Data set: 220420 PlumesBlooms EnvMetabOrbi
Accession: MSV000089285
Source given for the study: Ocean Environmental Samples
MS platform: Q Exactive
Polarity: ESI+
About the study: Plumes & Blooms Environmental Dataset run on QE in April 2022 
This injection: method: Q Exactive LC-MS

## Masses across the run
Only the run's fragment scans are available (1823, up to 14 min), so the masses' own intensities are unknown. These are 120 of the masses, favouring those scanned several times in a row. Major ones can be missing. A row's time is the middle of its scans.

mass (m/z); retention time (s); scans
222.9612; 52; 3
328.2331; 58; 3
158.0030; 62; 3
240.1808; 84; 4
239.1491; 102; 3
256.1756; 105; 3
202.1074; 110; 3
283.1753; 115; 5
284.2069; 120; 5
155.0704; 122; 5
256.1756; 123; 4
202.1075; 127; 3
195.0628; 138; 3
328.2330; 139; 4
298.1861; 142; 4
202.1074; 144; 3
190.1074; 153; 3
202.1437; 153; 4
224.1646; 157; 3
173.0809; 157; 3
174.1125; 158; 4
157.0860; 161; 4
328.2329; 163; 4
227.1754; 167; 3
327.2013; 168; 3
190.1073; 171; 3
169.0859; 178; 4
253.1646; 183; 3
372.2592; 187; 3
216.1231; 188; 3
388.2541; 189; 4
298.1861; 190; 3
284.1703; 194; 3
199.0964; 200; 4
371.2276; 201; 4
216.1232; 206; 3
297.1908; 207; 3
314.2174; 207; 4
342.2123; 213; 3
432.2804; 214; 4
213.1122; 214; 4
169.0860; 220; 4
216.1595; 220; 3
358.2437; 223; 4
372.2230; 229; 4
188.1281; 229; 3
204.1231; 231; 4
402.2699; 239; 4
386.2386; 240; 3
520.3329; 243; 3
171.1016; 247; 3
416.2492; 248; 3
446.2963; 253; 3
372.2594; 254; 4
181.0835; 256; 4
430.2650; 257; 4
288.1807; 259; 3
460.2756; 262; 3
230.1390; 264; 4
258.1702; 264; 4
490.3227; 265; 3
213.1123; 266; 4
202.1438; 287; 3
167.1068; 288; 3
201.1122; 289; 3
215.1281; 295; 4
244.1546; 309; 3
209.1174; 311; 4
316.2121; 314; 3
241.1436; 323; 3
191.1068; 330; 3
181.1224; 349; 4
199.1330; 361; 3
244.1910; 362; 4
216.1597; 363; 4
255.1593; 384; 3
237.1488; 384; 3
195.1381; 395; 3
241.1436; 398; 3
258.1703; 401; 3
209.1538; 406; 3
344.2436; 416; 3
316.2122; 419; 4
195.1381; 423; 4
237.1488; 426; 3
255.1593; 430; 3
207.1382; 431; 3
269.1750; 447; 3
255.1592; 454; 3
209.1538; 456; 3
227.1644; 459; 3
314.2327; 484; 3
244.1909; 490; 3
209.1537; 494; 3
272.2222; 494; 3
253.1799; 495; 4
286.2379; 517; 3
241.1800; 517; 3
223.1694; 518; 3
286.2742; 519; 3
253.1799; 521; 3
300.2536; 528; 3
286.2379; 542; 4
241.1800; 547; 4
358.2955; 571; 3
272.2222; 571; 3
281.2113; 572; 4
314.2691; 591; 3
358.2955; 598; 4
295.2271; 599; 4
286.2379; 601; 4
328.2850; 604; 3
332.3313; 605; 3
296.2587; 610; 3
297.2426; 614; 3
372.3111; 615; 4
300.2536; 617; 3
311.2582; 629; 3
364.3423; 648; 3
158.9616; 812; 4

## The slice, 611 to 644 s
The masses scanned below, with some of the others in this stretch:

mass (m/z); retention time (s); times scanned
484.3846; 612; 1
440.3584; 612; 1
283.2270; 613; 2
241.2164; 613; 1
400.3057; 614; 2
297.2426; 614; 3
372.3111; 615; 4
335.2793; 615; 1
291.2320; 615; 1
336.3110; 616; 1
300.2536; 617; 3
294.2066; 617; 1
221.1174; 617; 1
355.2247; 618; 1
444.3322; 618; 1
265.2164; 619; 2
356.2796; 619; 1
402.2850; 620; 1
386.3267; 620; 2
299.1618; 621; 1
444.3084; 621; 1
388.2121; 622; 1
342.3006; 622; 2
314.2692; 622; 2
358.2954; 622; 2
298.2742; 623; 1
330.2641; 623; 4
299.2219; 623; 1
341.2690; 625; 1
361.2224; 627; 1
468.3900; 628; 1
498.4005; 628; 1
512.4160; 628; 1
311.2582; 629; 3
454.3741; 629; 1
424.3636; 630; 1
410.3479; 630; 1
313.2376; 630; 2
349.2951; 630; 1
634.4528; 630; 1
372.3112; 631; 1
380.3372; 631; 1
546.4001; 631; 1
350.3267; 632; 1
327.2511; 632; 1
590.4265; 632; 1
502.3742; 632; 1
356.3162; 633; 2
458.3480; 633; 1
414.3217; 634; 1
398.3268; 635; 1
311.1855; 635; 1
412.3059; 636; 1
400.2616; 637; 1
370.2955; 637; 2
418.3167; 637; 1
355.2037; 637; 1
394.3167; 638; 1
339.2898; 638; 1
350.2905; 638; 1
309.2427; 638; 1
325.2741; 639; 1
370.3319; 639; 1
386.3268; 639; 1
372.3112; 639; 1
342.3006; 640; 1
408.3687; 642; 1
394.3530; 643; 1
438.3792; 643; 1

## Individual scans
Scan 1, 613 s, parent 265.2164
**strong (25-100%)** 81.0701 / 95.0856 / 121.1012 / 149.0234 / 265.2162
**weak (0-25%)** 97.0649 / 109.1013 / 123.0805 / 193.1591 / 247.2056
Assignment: Tentative composition C17H29O2+. Possibly formed in the source. (p = 0.75).
Assigned peaks: m/z 265.2162 C17H29O2+ precursor; m/z 247.2056 C17H27O+ (loss of H2O); m/z 193.1591 C13H21O+ (loss of C4H8O); m/z 123.0805 C8H11O+ (loss of C9H18O); m/z 109.1013 C8H13+ (loss of C9H16O2); m/z 97.0649 C6H9O+ (loss of C11H20O); m/z 95.0856 C7H11+ (loss of C10H18O2); m/z 81.0701 C6H9+ (loss of C11H20O2)

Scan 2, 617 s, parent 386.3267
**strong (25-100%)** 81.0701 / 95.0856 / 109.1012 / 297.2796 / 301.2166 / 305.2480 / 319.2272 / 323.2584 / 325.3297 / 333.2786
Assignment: C22H44NO4+; most likely C22H40O4 as [M+NH4]+. No structure assigned. (p = 0.95).
Assigned peaks: m/z 333.2786 C22H37O2+ (loss of 2 H2O + NH3); m/z 323.2584 C20H35O3+; m/z 305.2480 C20H33O2+; m/z 297.2796 C19H37O2+ (loss of C3H7NO2); m/z 109.1012 C8H13+; m/z 95.0856 C7H11+; m/z 81.0701 C6H9+

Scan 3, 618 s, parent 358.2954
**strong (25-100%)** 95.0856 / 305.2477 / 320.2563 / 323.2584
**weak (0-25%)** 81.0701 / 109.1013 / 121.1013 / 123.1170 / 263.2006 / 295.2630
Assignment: C20H40NO4+; most likely C20H36O4 as [M+NH4]+. No structure assigned. (p = 0.93).
Assigned peaks: m/z 323.2584 C20H35O3+ (loss of H2O + NH3); m/z 305.2477 C20H33O2+ (loss of 2 H2O + NH3); m/z 295.2630 C19H35O2+ (loss of CH5NO2); m/z 263.2006 C17H27O2+; m/z 123.1170 C9H15+; m/z 109.1013 C8H13+; m/z 95.0856 C7H11+; m/z 81.0701 C6H9+

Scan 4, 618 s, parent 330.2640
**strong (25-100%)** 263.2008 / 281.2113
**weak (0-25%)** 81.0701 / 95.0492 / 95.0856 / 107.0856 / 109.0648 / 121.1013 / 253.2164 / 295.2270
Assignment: C18H36NO4+; most likely C18H32O4 as [M+NH4]+. No structure assigned. (p = 0.97).
Assigned peaks: m/z 295.2270 C18H31O3+ (loss of H2O + NH3); m/z 281.2113 C17H29O3+; m/z 263.2008 C17H27O2+; m/z 253.2164 C16H29O2+ (loss of C2H7NO2); m/z 109.0648 C7H9O+; m/z 107.0856 C8H11+; m/z 95.0856 C7H11+; m/z 81.0701 C6H9+

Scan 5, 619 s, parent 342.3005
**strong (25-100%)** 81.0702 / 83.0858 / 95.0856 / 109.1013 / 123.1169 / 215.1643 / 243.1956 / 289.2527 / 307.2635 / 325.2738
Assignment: C20H40NO3+; most likely C20H36O3 as [M+NH4]+. No structure assigned. (p = 0.88).
Assigned peaks: m/z 325.2738 C20H37O3+ (loss of NH3); m/z 307.2635 C20H35O2+ (loss of H2O + NH3); m/z 289.2527 C20H33O+ (loss of 2 H2O + NH3); m/z 243.1956 C14H27O3+ (loss of C6H13N); m/z 215.1643 C12H23O3+ (loss of C8H17N); m/z 123.1169 C9H15+; m/z 109.1013 C8H13+; m/z 95.0856 C7H11+; m/z 83.0858 C6H11+; m/z 81.0702 C6H9+

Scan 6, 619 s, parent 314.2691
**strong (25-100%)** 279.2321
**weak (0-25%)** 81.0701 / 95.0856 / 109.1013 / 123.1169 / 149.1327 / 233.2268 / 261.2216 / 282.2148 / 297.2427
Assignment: Ion formula C18H36NO3+; adduct and structure open. (p = 1.00).
Assigned peaks: m/z 297.2427 C18H33O3+ (loss of NH3); m/z 279.2321 C18H31O2+ (loss of H2O + NH3); m/z 261.2216 C18H29O+ (loss of 2 H2O + NH3); m/z 233.2268 C17H29+; m/z 149.1327 C11H17+; m/z 123.1169 C9H15+ (loss of C9H21NO3); m/z 109.1013 C8H13+; m/z 95.0856 C7H11+; m/z 81.0701 C6H9+

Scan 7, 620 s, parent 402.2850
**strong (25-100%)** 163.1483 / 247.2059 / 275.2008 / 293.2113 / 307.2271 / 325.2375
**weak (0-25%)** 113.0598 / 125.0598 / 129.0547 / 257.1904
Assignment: Tentative composition C21H40NO6+. (p = 0.54).
Assigned peaks: m/z 325.2375 C19H33O4+ (loss of C2H7NO2); m/z 307.2271 C19H31O3+; m/z 293.2113 C18H29O3+; m/z 275.2008 C18H27O2+; m/z 257.1904 C18H25O+; m/z 163.1483 C12H19+; m/z 129.0547 C6H9O3+; m/z 125.0598 C7H9O2+; m/z 113.0598 C6H9O2+

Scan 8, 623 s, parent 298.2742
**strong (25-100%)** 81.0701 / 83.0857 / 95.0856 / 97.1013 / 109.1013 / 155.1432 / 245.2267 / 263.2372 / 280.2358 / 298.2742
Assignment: Ion formula C18H36NO2+; adduct and structure open. (p = 1.00).
Assigned peaks: m/z 298.2742 C18H36NO2+ precursor; m/z 263.2372 C18H31O+ (loss of H2O + NH3); m/z 245.2267 C18H29+ (loss of 2 H2O + NH3); m/z 155.1432 C10H19O+ (loss of C8H17NO); m/z 109.1013 C8H13+ (loss of C10H23NO2); m/z 97.1013 C7H13+; m/z 95.0856 C7H11+; m/z 83.0857 C6H11+; m/z 81.0701 C6H9+

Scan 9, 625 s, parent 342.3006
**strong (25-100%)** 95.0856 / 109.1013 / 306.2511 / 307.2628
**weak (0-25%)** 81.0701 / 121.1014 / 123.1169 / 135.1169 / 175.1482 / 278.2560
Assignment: C20H40NO3+; most likely C20H36O3 as [M+NH4]+. No structure assigned. (p = 0.87).
Assigned peaks: m/z 307.2628 C20H35O2+ (loss of H2O + NH3); m/z 175.1482 C13H19+; m/z 135.1169 C10H15+; m/z 123.1169 C9H15+; m/z 109.1013 C8H13+; m/z 95.0856 C7H11+; m/z 81.0701 C6H9+

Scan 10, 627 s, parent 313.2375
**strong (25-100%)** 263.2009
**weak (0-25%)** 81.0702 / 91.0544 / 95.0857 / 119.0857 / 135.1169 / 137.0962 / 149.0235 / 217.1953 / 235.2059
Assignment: A weak lead: FA 17:2;O2 methyl ester, C18H32O4, [M+H]+. (p = 0.54).
Assigned peaks: m/z 263.2009 C17H27O2+; m/z 235.2059 C16H27O+ (loss of C2H6O3); m/z 217.1953 C16H25+; m/z 137.0962 C9H13O+ (loss of C9H20O3); m/z 135.1169 C10H15+ (loss of C8H18O4); m/z 119.0857 C9H11+; m/z 95.0857 C7H11+; m/z 91.0544 C7H7+; m/z 81.0702 C6H9+

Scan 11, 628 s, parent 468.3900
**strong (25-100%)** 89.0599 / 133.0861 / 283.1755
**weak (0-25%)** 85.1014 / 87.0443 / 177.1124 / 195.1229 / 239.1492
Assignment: C24H54NO7+; most likely C24H50O7 as [M+NH4]+. No structure assigned. (p = 0.84). Likely class: Organooxygen compounds.
Chance of each structure for C24H50O7 [M+NH4]+: Hexaethylene glycol monododecyl ether, CCCCCCCCCCCCOCCOCCOCCOCCOCCOCCO, p=22%; CCCCCCCCCCC(C)OCCOCCOCCOCCOCCOCCO (in silico), p=5%; other, p=73%
Assigned peaks: m/z 283.1755 C12H27O7+ (loss of C12H27N); m/z 239.1492 C10H23O6+; m/z 195.1229 C8H19O5+

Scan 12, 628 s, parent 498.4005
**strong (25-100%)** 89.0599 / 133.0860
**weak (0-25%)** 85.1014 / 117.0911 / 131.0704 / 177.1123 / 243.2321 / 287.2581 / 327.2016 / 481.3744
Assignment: Tentatively CCCCCCCCCCCOCCOCCOCCOCCOCCOCCOCCO or a related isomer (C25H52O8, [M+NH4]+). (p = 0.55).
Assigned peaks: m/z 481.3744 C25H53O8+ (loss of NH3); m/z 327.2016 C14H31O8+ (loss of C11H25N); m/z 243.2321 C15H31O2+; m/z 177.1123 C8H17O4+; m/z 131.0704 C6H11O3+; m/z 117.0911 C6H13O2+; m/z 89.0599 C4H9O2+; m/z 85.1014 C6H13+

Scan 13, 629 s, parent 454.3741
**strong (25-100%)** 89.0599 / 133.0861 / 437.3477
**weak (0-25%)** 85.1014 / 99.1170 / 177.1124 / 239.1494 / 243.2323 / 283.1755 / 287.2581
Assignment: Tentatively CCCCCCCCCCCOCCOCCOCCOCCOCCOCCO or a related isomer (C23H48O7, [M+NH4]+). (p = 0.66).
Assigned peaks: m/z 437.3477 C23H49O7+ (loss of NH3); m/z 283.1755 C12H27O7+ (loss of C11H25N); m/z 243.2323 C15H31O2+; m/z 177.1124 C8H17O4+; m/z 89.0599 C4H9O2+; m/z 85.1014 C6H13+

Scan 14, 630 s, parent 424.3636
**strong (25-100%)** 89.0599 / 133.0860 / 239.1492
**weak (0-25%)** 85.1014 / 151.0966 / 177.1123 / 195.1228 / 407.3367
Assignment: [M+NH4]+ of C22H46O6: Laureth-5, CCCCCCCCCCCCOCCOCCOCCOCCOCCO, or an isomer much like it. (p = 0.93).
Chance of each structure for C22H46O6 [M+NH4]+: Laureth-5, CCCCCCCCCCCCOCCOCCOCCOCCOCCO, p=40%; other, p=60%
Assigned peaks: m/z 239.1492 C10H23O6+ (loss of C12H27N); m/z 195.1228 C8H19O5+; m/z 151.0966 C6H15O4+; m/z 85.1014 C6H13+

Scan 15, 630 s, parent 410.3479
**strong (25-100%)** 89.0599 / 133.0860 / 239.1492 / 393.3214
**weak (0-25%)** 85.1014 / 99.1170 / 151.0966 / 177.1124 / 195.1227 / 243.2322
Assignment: Tentatively 2-[2-[2-[2-(2-undecoxyethoxy)ethoxy]ethoxy]ethoxy]ethanol, CCCCCCCCCCCOCCOCCOCCOCCOCCO or a related isomer (C21H44O6, [M+NH4]+). (p = 0.66). Likely class: Organooxygen compounds.
Assigned peaks: m/z 393.3214 C21H45O6+ (loss of NH3); m/z 239.1492 C10H23O6+ (loss of C11H25N); m/z 195.1227 C8H19O5+; m/z 151.0966 C6H15O4+; m/z 85.1014 C6H13+

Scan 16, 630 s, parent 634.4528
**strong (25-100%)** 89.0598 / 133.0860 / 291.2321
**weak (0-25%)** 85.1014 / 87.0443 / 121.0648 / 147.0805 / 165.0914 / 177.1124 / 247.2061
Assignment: Level 2: Nonoxynol-9 | C33H60O10 | [M+NH4]+ | CCCCCCCCCc1ccc(OCCOCCOCCOCCOCCOCCOCCOCCOCCO)cc1 Isomers are not excluded.
Assigned peaks: m/z 291.2321 C19H31O2+ (piece *CCOCCOc1ccc(CCCCCCCCC)cc1); m/z 247.2061 C17H27O+ (piece *CCOc1ccc(CCCCCCCCC)cc1); m/z 177.1124 C8H17O4+ (piece *CCOCCOCCOCCO); m/z 165.0914 C10H13O2+; m/z 147.0805 C10H11O+; m/z 121.0648 C8H9O+; m/z 89.0598 C4H9O2+ (piece *CCOCCO); m/z 87.0443 C4H7O2+; m/z 85.1014 C6H13+ (piece *CCCCCC)

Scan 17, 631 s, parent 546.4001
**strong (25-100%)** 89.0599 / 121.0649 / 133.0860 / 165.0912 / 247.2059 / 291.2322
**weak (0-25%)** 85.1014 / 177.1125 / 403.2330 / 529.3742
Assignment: Tentatively CCCCCCCCCc1ccc(OCCOCCOCCOCCOCCOCCOCCO)cc1 or a related isomer (C29H52O8, [M+NH4]+). (p = 0.52). Likely class: Benzene and substituted derivatives.
Chance of each structure for C29H52O8 [M+NH4]+: CCCCCCCCCc1ccc(OCCOCCOCCOCCOCCOCCOCCO)cc1, p=22%; CCCCCCC(C)(C)c1ccc(OCCOCCOCCOCCOCCOCCOCCO)cc1, p=18%; other, p=60%
Assigned peaks: m/z 529.3742 C29H53O8+ (loss of NH3); m/z 403.2330 C20H35O8+ (loss of C9H21N); m/z 291.2322 C19H31O2+; m/z 247.2059 C17H27O+; m/z 165.0912 C10H13O2+; m/z 121.0649 C8H9O+; m/z 85.1014 C6H13+

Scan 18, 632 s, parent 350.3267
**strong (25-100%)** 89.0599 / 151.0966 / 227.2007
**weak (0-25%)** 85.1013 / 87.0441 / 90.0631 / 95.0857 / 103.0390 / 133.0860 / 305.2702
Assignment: Ion formula C19H44NO4+; adduct and structure open. (p = 0.96).
Assigned peaks: m/z 151.0966 C6H15O4+ (loss of C13H29N); m/z 103.0390 C4H7O3+; m/z 95.0857 C7H11+; m/z 87.0441 C4H7O2+; m/z 85.1013 C6H13+

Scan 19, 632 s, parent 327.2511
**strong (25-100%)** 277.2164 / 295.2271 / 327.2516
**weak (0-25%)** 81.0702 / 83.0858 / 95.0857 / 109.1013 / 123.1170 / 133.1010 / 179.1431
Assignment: By mass alone: 123.1170 C9H15+, 109.1013 C8H13+, 95.0857 C7H11+, 83.0858 C6H11+, 81.0702 C6H9+.

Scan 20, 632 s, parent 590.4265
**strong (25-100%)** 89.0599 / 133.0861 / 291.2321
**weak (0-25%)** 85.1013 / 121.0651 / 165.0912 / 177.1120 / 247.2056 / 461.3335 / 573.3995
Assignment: Tentatively CCCCCCCCCc1ccc(OCCOCCOCCOCCOCCOCCOCCOCCO)cc1 or a related isomer (C31H56O9, [M+NH4]+). (p = 0.52). Likely class: Phenol ethers.
Chance of each structure for C31H56O9 [M+NH4]+: CCCCCCCCCc1ccc(OCCOCCOCCOCCOCCOCCOCCOCCO)cc1, p=30%; CCCCCCC(C)(C)c1ccc(OCCOCCOCCOCCOCCOCCOCCOCCO)cc1, p=20%; other, p=50%
Assigned peaks: m/z 573.3995 C31H57O9+ (loss of NH3); m/z 291.2321 C19H31O2+; m/z 247.2056 C17H27O+; m/z 165.0912 C10H13O2+; m/z 121.0651 C8H9O+; m/z 85.1013 C6H13+

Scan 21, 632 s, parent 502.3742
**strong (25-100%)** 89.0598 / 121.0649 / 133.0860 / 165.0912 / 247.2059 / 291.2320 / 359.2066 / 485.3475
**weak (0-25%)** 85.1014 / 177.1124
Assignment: C27H52NO7+; most likely C27H48O7 as [M+NH4]+. No structure assigned. (p = 1.00).
Chance of each structure for C27H48O7 [M+NH4]+: CCCCCCC(C)(C)c1ccc(OCCOCCOCCOCCOCCOCCO)cc1, p=21%; CCCCCCCCCc1ccc(OCCOCCOCCOCCOCCOCCO)cc1, p=14%; other, p=65%
Assigned peaks: m/z 485.3475 C27H49O7+ (loss of NH3); m/z 359.2066 C18H31O7+ (loss of C9H21N); m/z 247.2059 C17H27O+; m/z 165.0912 C10H13O2+; m/z 121.0649 C8H9O+; m/z 85.1014 C6H13+

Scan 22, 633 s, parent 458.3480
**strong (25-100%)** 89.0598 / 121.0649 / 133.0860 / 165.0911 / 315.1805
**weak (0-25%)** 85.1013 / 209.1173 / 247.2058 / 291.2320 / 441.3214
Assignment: C25H48NO6+; most likely C25H44O6 as [M+NH4]+. No structure assigned. (p = 1.00).
Chance of each structure for C25H44O6 [M+NH4]+: CCCCCCC(C)(C)c1ccc(OCCOCCOCCOCCOCCO)cc1, p=28%; CCCCCCCCCc1ccc(OCCOCCOCCOCCOCCO)cc1, p=14%; other, p=58%
Assigned peaks: m/z 441.3214 C25H45O6+ (loss of NH3); m/z 315.1805 C16H27O6+ (loss of C9H21N); m/z 247.2058 C17H27O+; m/z 209.1173 C12H17O3+; m/z 165.0911 C10H13O2+; m/z 121.0649 C8H9O+; m/z 85.1013 C6H13+

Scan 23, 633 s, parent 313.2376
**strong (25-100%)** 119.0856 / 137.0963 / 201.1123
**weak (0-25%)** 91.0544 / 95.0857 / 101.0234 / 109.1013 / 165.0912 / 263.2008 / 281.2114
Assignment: A weak lead: FA 17:2;O2 methyl ester, C18H32O4, [M+H]+. This scan alone may not settle the call. (p = 0.50).
Assigned peaks: m/z 281.2114 C17H29O3+ (loss of CH4O); m/z 263.2008 C17H27O2+; m/z 201.1123 C10H17O4+ (loss of C8H16); m/z 165.0912 C10H13O2+; m/z 137.0963 C9H13O+ (loss of C9H20O3); m/z 119.0856 C9H11+; m/z 109.1013 C8H13+; m/z 101.0234 C4H5O3+; m/z 95.0857 C7H11+; m/z 91.0544 C7H7+

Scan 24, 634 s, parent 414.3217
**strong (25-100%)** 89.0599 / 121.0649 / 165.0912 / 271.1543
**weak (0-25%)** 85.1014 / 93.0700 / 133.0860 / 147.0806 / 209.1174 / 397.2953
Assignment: C23H44NO5+; most likely C23H40O5 as [M+NH4]+. No structure assigned. (p = 1.00).
Assigned peaks: m/z 397.2953 C23H41O5+ (loss of NH3); m/z 271.1543 C14H23O5+ (loss of C9H21N); m/z 209.1174 C12H17O3+; m/z 165.0912 C10H13O2+; m/z 147.0806 C10H11O+; m/z 121.0649 C8H9O+; m/z 93.0700 C7H9+; m/z 85.1014 C6H13+

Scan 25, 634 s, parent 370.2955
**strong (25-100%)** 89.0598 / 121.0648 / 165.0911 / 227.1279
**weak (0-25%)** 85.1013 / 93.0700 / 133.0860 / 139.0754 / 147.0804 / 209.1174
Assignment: C21H40NO4+; most likely C21H36O4 as [M+NH4]+. No structure assigned. (p = 0.99).
Chance of each structure for C21H36O4 [M+NH4]+: CCCCCCC(C)(C)c1ccc(OCCOCCOCCO)cc1, p=29%; other, p=71%
Assigned peaks: m/z 227.1279 C12H19O4+ (loss of C9H21N); m/z 165.0911 C10H13O2+; m/z 147.0804 C10H11O+; m/z 139.0754 C8H11O2+; m/z 121.0648 C8H9O+; m/z 93.0700 C7H9+; m/z 85.1013 C6H13+

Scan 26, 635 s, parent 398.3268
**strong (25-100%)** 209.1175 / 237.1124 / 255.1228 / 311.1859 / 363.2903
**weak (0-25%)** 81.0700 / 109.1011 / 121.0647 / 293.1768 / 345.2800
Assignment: Tentative composition C23H44NO4+. The call may need more than this one scan. (p = 0.52).
Assigned peaks: m/z 363.2903 C23H39O3+ (loss of H2O + NH3); m/z 345.2800 C23H37O2+ (loss of 2 H2O + NH3); m/z 209.1175 C12H17O3+; m/z 121.0647 C8H9O+; m/z 109.1011 C8H13+; m/z 81.0700 C6H9+

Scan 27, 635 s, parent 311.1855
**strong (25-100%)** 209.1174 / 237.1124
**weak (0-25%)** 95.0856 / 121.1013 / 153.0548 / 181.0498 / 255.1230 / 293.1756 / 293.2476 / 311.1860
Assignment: Tentative composition C17H27O5+. (p = 0.83).
Assigned peaks: m/z 311.1860 C17H27O5+ precursor; m/z 293.1756 C17H25O4+ (loss of H2O); m/z 255.1230 C13H19O5+ (loss of C4H8); m/z 237.1124 C13H17O4+ (loss of C4H10O); m/z 209.1174 C12H17O3+ (loss of C5H10O2); m/z 181.0498 C9H9O4+ (loss of C8H18O); m/z 153.0548 C8H9O3+ (loss of C9H18O2); m/z 95.0856 C7H11+

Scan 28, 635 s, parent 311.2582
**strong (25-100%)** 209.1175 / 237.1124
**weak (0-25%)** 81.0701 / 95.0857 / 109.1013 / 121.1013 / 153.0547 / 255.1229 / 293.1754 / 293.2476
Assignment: Ion formula C19H35O3+; adduct and structure open. This scan alone may not settle the call. Much of the strong signal is not assigned to this ion.

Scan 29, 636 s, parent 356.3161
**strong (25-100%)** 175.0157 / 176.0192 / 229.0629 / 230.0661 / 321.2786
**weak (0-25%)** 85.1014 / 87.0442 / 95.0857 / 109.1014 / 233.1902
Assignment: Tentative composition C21H42NO3+.

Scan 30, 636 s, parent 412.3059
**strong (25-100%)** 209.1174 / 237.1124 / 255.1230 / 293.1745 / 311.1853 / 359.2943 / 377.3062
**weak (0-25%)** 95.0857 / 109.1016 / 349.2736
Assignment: Tentative composition C23H42NO5+. (p = 0.81).
Assigned peaks: m/z 349.2736 C22H37O3+ (loss of CH5NO2); m/z 311.1853 C17H27O5+ (loss of C6H15N); m/z 255.1230 C13H19O5+ (loss of C10H23N); m/z 209.1174 C12H17O3+; m/z 109.1016 C8H13+; m/z 95.0857 C7H11+

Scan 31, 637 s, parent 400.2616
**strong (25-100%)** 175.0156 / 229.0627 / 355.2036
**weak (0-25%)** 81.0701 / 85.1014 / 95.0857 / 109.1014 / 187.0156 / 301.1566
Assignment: Formula candidates: C21H39NO4P+ 0.76. Under C21H39NO4P+: peaks explained: 355.2036 C19H32O4P+, 229.0627 C10H14O4P+, 175.0156 C6H8O4P+, 85.1014 C6H13+. Precursor loses C2H7N to 355.2036.

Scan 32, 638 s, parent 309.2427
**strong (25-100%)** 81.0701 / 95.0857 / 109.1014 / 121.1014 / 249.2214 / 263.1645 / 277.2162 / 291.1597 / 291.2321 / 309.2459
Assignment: Precursor loses H2O to 291.2321, CH4O to 277.2162, C2H4O2 to 249.2214. By mass alone: 109.1014 C8H13+, 95.0857 C7H11+, 81.0701 C6H9+.

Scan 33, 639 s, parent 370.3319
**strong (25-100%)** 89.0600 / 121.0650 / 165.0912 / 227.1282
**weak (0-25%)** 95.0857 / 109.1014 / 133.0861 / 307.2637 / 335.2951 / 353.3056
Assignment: Tentative composition C22H44NO3+. (p = 0.69).
Assigned peaks: m/z 353.3056 C22H41O3+ (loss of NH3); m/z 335.2951 C22H39O2+ (loss of H2O + NH3); m/z 307.2637 C20H35O2+; m/z 165.0912 C10H13O2+; m/z 121.0650 C8H9O+; m/z 109.1014 C8H13+; m/z 95.0857 C7H11+

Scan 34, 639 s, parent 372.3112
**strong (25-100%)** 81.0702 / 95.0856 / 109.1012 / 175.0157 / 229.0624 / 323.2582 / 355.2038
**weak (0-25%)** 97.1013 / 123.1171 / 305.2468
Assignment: C21H42NO4+; most likely C21H38O4 as [M+NH4]+. No structure assigned. (p = 0.99).
Assigned peaks: m/z 323.2582 C20H35O3+; m/z 123.1171 C9H15+; m/z 109.1012 C8H13+; m/z 97.1013 C7H13+; m/z 95.0856 C7H11+; m/z 81.0702 C6H9+

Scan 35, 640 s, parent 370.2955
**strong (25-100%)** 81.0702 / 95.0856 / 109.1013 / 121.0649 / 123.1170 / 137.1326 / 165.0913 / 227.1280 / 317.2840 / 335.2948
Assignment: C21H40NO4+; most likely C21H36O4 as [M+NH4]+. No structure assigned. (p = 0.90).
Assigned peaks: m/z 227.1280 C12H19O4+ (loss of C9H21N); m/z 165.0913 C10H13O2+; m/z 137.1326 C10H17+; m/z 123.1170 C9H15+; m/z 121.0649 C8H9O+; m/z 109.1013 C8H13+; m/z 95.0856 C7H11+; m/z 81.0702 C6H9+

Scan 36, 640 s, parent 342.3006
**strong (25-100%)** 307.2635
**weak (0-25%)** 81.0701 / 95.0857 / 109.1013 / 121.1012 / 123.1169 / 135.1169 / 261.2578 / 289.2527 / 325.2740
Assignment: A weak lead: FA 20:2;O, C20H36O3, [M+NH4]+. (p = 0.51).
Assigned peaks: m/z 325.2740 C20H37O3+ (loss of NH3); m/z 307.2635 C20H35O2+ (loss of H2O + NH3); m/z 289.2527 C20H33O+ (loss of 2 H2O + NH3); m/z 261.2578 C19H33+; m/z 135.1169 C10H15+; m/z 123.1169 C9H15+; m/z 109.1013 C8H13+; m/z 95.0857 C7H11+; m/z 81.0701 C6H9+

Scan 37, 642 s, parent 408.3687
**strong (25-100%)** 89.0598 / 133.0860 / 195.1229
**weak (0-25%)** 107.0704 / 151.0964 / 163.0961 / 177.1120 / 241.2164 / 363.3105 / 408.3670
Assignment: C22H50NO5+; most likely C22H46O5 as [M+NH4]+. No structure assigned. (p = 0.83). Likely class: Organooxygen compounds.
Chance of each structure for C22H46O5 [M+NH4]+: 2-[2-[2-(2-tetradecoxyethoxy)ethoxy]ethoxy]ethanol, CCCCCCCCCCCCCCOCCOCCOCCOCCO, p=30%; CCCCCCCCCCCCC(C)OCCOCCOCCOCCO (in silico), p=3%; other, p=67%
Assigned peaks: m/z 408.3670 C22H50NO5+ precursor; m/z 363.3105 C20H43O5+ (loss of C2H7N); m/z 195.1229 C8H19O5+; m/z 163.0961 C7H15O4+; m/z 151.0964 C6H15O4+; m/z 107.0704 C4H11O3+

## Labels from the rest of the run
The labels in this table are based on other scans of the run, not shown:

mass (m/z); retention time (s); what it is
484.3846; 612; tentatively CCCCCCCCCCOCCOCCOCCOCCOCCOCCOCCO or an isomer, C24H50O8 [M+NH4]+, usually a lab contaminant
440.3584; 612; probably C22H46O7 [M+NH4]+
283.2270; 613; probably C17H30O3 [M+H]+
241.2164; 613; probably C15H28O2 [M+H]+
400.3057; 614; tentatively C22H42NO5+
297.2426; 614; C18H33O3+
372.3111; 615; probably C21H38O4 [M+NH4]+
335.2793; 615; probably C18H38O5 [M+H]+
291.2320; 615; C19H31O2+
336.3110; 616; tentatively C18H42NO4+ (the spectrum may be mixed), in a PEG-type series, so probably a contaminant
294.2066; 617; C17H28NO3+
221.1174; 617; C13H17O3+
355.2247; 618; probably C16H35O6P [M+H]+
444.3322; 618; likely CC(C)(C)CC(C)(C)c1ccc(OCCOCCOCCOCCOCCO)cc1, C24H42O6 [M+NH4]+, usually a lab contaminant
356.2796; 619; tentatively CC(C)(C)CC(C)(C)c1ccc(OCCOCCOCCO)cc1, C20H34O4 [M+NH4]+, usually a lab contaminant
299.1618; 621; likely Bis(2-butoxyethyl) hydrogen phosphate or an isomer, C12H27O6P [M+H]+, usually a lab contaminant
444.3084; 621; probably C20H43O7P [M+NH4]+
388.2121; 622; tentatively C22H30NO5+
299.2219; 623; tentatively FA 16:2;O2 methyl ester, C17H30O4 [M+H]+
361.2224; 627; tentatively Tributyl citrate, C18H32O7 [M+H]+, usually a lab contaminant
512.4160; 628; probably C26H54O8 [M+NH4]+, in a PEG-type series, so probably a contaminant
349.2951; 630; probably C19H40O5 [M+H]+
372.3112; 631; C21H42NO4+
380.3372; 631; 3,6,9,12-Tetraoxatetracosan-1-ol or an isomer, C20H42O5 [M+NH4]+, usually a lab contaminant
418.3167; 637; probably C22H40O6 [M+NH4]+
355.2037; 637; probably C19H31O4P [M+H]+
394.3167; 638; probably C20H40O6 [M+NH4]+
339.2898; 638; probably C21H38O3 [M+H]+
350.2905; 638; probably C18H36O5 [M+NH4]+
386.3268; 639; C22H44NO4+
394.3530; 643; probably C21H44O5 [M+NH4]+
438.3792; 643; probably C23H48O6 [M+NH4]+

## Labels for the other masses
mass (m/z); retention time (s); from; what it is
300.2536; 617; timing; probably [M+NH4]+ of the molecule that gives 283.2270 (C17H30O3)
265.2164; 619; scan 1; tentatively C17H29O2+
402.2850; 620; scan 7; tentatively C21H40NO6+
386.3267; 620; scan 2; probably C22H40O4 [M+NH4]+
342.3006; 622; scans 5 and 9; probably C20H36O3 [M+NH4]+
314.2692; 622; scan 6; C18H36NO3+
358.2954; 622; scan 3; probably C20H36O4 [M+NH4]+
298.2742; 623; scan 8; C18H36NO2+
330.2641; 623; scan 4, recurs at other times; probably C18H32O4 [M+NH4]+ (perhaps background, or a peak's tail)
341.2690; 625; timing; probably [M+H]+ of the molecule that gives 358.2954 (C20H36O4)
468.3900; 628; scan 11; probably C24H50O7 [M+NH4]+, in a PEG-type series, so probably a contaminant
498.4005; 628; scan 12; tentatively CCCCCCCCCCCOCCOCCOCCOCCOCCOCCOCCO or an isomer, C25H52O8 [M+NH4]+, usually a lab contaminant
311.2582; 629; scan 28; probably C19H35O3+ (the spectrum may be mixed)
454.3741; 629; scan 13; tentatively CCCCCCCCCCCOCCOCCOCCOCCOCCOCCO or an isomer, C23H48O7 [M+NH4]+, usually a lab contaminant
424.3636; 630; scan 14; Laureth-5 or an isomer, C22H46O6 [M+NH4]+, usually a lab contaminant
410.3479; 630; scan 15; tentatively 2-[2-[2-[2-(2-undecoxyethoxy)ethoxy]ethoxy]ethoxy]ethanol or an isomer, C21H44O6 [M+NH4]+, usually a lab contaminant
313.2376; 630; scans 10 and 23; tentatively FA 17:2;O2 methyl ester, C18H32O4 [M+H]+
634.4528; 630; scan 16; putatively Nonoxynol-9, C33H60O10 [M+NH4]+, usually a lab contaminant
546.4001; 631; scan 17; tentatively CCCCCCCCCc1ccc(OCCOCCOCCOCCOCCOCCOCCO)cc1 or an isomer, C29H52O8 [M+NH4]+, usually a lab contaminant
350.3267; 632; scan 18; C19H44NO4+
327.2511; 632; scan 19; unassigned
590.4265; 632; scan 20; tentatively CCCCCCCCCc1ccc(OCCOCCOCCOCCOCCOCCOCCOCCO)cc1 or an isomer, C31H56O9 [M+NH4]+, usually a lab contaminant
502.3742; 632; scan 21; probably C27H48O7 [M+NH4]+, in a PEG-type series, so probably a contaminant
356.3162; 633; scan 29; tentatively C21H42NO3+
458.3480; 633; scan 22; probably C25H44O6 [M+NH4]+, in a PEG-type series, so probably a contaminant
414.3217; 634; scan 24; probably C23H40O5 [M+NH4]+, in a PEG-type series, so probably a contaminant
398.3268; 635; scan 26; tentatively C23H44NO4+
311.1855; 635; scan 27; tentatively C17H27O5+
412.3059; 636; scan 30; tentatively C23H42NO5+
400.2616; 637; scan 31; unassigned
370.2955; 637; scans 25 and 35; probably C21H36O4 [M+NH4]+, in a PEG-type series, so probably a contaminant
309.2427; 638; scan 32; unassigned
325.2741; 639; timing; probably [M+H]+ of the molecule that gives 342.3006 (tentatively FA 20:2;O)
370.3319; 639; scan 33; tentatively C22H44NO3+
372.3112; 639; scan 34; probably C21H38O4 [M+NH4]+
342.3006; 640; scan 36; tentatively FA 20:2;O, C20H36O3 [M+NH4]+
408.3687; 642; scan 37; probably C22H46O5 [M+NH4]+

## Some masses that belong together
- At 613 s, 2 masses probably come from one molecule, C17H30O3: 283.2270 [M+H]+ and 300.2536 [M+NH4]+.
- At 622 s, 2 masses probably come from one molecule, C20H36O4: 358.2954 [M+NH4]+ and 341.2690 [M+H]+.
- At 640 s, 2 masses probably come from one molecule, tentatively FA 20:2;O (C20H36O3): 342.3006 [M+NH4]+ and 325.2741 [M+H]+.